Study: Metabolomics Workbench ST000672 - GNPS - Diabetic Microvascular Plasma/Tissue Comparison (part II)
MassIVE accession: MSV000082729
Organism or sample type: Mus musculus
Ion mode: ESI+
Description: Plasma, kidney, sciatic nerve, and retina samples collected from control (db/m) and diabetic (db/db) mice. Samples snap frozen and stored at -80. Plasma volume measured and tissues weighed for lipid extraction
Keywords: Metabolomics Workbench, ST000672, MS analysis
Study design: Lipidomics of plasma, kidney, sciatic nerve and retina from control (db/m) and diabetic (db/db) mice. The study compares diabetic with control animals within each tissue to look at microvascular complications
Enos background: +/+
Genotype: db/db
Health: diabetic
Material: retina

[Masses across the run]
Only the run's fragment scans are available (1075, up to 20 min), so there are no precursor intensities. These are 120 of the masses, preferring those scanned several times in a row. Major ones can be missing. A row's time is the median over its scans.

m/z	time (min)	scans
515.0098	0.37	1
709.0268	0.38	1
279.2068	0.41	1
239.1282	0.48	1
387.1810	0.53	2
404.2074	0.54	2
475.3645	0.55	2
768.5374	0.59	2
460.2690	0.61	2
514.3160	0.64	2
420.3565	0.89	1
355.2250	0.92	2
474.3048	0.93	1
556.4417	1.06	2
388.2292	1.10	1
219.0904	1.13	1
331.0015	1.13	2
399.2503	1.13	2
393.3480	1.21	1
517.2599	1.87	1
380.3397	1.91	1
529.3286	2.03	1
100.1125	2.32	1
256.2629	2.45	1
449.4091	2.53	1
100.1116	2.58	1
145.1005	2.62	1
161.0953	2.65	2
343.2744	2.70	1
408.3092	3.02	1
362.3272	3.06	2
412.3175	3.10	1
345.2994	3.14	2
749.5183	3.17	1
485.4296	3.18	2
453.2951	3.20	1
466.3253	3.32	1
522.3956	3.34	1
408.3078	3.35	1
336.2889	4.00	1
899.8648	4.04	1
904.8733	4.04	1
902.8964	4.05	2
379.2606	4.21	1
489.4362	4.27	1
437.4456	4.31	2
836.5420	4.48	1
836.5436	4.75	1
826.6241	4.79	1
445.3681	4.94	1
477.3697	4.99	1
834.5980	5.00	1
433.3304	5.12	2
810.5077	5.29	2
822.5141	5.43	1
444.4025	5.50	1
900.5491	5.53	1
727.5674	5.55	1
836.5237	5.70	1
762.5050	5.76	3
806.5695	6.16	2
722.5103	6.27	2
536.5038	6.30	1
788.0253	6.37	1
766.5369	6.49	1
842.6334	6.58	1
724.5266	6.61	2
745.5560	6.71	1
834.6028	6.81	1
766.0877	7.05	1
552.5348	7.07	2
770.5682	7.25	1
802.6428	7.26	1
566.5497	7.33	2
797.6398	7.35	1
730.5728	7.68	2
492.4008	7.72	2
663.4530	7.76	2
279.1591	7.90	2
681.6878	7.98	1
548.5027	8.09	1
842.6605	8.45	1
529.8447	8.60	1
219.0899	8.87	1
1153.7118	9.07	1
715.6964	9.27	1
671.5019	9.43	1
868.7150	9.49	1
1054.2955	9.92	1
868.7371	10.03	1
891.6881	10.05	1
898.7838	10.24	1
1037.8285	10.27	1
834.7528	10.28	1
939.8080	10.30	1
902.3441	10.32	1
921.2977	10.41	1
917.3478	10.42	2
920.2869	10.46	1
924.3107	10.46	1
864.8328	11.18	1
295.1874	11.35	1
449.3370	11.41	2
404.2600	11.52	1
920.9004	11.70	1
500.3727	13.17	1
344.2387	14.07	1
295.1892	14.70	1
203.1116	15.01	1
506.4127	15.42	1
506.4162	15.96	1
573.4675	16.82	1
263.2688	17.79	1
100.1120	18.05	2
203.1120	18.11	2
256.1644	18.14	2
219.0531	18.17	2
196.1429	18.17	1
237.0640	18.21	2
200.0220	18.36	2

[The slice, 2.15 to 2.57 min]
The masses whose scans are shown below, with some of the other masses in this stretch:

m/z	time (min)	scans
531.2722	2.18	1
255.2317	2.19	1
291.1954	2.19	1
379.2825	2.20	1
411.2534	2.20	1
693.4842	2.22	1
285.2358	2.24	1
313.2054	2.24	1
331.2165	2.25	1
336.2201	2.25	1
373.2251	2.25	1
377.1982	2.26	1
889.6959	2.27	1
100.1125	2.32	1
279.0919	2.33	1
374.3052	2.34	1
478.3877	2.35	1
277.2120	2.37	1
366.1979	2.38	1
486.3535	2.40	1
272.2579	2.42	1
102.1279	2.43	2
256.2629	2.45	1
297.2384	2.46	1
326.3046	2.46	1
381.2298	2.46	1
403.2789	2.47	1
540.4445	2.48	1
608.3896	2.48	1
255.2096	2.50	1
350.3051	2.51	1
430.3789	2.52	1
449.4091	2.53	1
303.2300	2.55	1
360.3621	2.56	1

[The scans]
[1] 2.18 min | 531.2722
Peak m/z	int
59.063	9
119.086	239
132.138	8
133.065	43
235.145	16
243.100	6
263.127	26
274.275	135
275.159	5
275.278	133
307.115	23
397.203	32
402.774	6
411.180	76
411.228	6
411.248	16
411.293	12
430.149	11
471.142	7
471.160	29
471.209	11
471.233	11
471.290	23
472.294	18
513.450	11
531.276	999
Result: Ion formula probably C33H39O6+. This ion alone may not settle the call. Estimated probability 0.53.
Assigned peaks: 119.086 C9H11+; 133.065 C9H9O+; 263.127 C15H19O4+; 411.180 C24H27O6+ (loss of C9H12); 531.276 C33H39O6+ (precursor)

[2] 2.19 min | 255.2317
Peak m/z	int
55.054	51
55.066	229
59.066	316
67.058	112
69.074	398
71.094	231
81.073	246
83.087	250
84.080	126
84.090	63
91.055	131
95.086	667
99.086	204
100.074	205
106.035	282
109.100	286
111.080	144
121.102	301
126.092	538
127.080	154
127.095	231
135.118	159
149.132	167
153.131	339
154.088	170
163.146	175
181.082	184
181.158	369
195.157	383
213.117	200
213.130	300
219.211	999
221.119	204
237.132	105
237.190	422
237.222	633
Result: Losses from the precursor: H2O to 237.222, 2 H2O to 219.211. Fragments with one fitting formula: 95.086 C7H11+, 55.054 C4H7+.

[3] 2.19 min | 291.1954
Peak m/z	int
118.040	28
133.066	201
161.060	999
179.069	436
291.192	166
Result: [M+H]+ of Octinoxate (C18H26O3); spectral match. CCCCC(CC)COC(=O)C=Cc1ccc(OC)cc1. (Cinnamic acids and derivatives).
Assigned peaks: 133.066 C9H9O+ (piece *C=Cc1ccc(OC)cc1); 161.060 C10H9O2+ (piece *C(=O)C=Cc1ccc(OC)cc1); 179.069 C10H11O3+ (piece *OC(=O)C=Cc1ccc(OC)cc1)

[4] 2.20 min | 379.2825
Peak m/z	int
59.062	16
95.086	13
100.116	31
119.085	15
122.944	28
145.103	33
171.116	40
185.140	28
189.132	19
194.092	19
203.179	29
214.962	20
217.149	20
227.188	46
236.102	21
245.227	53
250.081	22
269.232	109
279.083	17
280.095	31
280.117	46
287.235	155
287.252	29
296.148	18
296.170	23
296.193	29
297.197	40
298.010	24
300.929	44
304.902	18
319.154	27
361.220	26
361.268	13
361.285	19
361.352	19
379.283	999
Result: Composition C23H39O4+; not identified further. A better scan would help confirm this.

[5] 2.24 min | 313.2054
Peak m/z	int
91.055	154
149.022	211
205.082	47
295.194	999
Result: Losses from the precursor: H2O to 295.194. Fragments with one fitting formula: 91.055 C7H7+. Often a marker: 91.055 (benzyl or tropylium); isomers are possible.

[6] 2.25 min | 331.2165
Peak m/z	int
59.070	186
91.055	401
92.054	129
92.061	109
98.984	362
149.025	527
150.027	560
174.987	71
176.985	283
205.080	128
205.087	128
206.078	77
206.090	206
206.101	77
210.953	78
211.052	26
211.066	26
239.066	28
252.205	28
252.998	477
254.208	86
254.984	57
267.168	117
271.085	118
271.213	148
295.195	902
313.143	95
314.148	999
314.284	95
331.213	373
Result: Losses from the precursor: 2 H2O to 295.195. Fragments with one fitting formula: 91.055 C7H7+. Often a marker: 91.055 (benzyl or tropylium); isomers are possible.

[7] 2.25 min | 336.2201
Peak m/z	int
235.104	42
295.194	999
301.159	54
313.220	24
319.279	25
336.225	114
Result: Ranked ion formulas (unconfirmed): C16H34NO4S+ 0.56. If right, neutral C16H33NO4S, [M+H]+.

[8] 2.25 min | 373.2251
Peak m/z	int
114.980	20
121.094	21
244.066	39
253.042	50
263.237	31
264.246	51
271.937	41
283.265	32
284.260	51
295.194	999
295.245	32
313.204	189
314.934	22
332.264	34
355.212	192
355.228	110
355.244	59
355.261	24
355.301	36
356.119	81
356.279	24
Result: Losses from the precursor: C2H4O2 to 313.204. Ranked ion formulas (unconfirmed): C20H29N4O3+ 0.09.

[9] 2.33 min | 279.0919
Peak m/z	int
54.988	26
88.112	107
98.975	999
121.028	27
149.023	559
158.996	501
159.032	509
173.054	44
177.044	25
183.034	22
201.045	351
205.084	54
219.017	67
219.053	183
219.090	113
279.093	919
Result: Composition C18H16OP+; not identified further. Some main peaks are unassigned, so the spectrum may be mixed.

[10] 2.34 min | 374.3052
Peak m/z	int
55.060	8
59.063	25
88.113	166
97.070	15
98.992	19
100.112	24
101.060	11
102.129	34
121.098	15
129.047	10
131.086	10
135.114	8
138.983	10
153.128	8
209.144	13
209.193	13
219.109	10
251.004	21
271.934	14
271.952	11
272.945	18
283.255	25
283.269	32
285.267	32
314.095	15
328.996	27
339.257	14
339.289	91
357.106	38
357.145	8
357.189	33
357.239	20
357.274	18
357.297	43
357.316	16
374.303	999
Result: Ion formula probably C24H40NO2+.

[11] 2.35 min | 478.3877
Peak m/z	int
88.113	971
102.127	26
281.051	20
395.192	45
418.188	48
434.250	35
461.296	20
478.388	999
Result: Composition C29H52NO4+; not identified further. A better scan would help confirm this. Estimated probability 0.95.
Assigned peaks: 88.113 C5H14N+; 478.388 C29H52NO4+ (precursor)

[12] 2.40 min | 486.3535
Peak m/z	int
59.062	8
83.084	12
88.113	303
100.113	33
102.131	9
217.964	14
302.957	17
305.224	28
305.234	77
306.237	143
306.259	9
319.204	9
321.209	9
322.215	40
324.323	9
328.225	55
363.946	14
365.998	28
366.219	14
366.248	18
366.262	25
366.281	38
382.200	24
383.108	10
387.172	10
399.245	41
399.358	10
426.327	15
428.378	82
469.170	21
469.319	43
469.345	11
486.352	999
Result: Fragments with one fitting formula: 100.113 C6H14N+, 88.113 C5H14N+.

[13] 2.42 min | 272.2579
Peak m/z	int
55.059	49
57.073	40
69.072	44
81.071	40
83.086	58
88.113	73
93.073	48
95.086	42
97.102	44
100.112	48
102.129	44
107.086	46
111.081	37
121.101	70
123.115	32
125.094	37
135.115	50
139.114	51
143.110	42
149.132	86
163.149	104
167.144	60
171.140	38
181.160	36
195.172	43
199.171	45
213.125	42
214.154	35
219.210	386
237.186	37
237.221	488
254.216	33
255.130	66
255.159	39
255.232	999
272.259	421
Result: Composition C16H34NO2+; not identified further. Estimated probability 1.00.
Assigned peaks: 83.086 C6H11+ (loss of C10H23NO2); 95.086 C7H11+; 97.102 C7H13+ (loss of C9H21NO2); 107.086 C8H11+; 121.101 C9H13+; 149.132 C11H17+; 219.210 C16H27+ (loss of 2 H2O + NH3); 237.221 C16H29O+ (loss of H2O + NH3); 255.232 C16H31O2+ (loss of NH3); 272.259 C16H34NO2+ (precursor)

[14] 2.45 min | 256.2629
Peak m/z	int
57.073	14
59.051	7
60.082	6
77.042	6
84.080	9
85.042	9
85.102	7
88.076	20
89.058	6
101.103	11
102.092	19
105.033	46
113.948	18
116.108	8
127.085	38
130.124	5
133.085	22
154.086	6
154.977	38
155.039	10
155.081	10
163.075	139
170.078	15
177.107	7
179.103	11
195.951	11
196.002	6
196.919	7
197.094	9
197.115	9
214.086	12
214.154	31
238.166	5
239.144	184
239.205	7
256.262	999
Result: Ion formula probably C16H34NO+.

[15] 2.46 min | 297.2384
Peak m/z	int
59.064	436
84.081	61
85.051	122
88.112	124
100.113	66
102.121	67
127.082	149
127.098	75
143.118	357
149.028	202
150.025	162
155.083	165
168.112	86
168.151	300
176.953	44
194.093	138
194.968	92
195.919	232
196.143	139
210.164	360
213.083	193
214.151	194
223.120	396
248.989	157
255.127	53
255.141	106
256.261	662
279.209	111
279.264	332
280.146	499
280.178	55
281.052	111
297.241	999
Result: Fragments with one fitting formula: 100.113 C6H14N+, 88.112 C5H14N+, 84.081 C5H10N+.

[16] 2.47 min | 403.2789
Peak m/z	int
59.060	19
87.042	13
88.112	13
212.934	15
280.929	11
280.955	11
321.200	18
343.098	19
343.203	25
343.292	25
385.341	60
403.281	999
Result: Fragments with one fitting formula: 88.112 C5H14N+, 59.060 C2H7N2+.

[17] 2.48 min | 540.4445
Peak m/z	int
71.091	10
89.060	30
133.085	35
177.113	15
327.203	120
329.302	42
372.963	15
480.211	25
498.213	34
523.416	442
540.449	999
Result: Composition C28H62NO8+; not identified further. A better scan would help confirm this.

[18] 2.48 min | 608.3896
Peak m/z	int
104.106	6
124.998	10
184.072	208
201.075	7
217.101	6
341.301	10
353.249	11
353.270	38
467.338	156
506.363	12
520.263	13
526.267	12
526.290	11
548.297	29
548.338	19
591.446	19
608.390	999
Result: Probably PC 22:1;O, C30H58NO9P, as [M+H]+. Estimated probability 0.82.
Assigned peaks: 184.072 C5H15NO4P+; 353.270 C21H37O4+; 467.338 C27H47O6+; 506.363 C26H53NO6P+ (loss of C4H6O3); 608.390 C30H59NO9P+ (precursor)

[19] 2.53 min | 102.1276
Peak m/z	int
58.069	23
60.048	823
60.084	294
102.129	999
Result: Ion formula probably C6H16N+. Some main peaks are unassigned, so the spectrum may be mixed.

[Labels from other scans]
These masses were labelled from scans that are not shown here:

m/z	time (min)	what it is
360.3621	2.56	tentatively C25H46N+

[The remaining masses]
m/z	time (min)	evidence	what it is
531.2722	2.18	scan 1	tentatively C33H39O6+
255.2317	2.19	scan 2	not assigned
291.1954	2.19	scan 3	putatively Octinoxate, C18H26O3 [M+H]+, usually a lab contaminant
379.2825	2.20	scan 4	probably C23H39O4+
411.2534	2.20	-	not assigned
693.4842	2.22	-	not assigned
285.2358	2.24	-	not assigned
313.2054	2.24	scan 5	not assigned
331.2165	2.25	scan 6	not assigned
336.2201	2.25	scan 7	not assigned
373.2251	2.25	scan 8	not assigned
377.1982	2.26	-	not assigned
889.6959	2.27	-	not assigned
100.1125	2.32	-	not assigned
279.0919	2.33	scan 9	probably C18H16OP+ (the spectrum may be mixed)
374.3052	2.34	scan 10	tentatively C24H40NO2+
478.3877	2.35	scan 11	probably C29H52NO4+
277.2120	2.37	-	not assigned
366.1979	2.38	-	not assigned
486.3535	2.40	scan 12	not assigned
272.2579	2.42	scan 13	C16H34NO2+
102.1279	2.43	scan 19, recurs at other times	tentatively C6H16N+ (the spectrum may be mixed) (perhaps background, or a peak's tail)
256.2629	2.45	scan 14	tentatively C16H34NO+
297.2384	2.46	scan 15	not assigned
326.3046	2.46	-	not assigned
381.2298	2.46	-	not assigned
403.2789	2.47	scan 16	not assigned
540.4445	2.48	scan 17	probably C28H62NO8+
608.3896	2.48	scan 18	likely PC 22:1;O, C30H58NO9P [M+H]+
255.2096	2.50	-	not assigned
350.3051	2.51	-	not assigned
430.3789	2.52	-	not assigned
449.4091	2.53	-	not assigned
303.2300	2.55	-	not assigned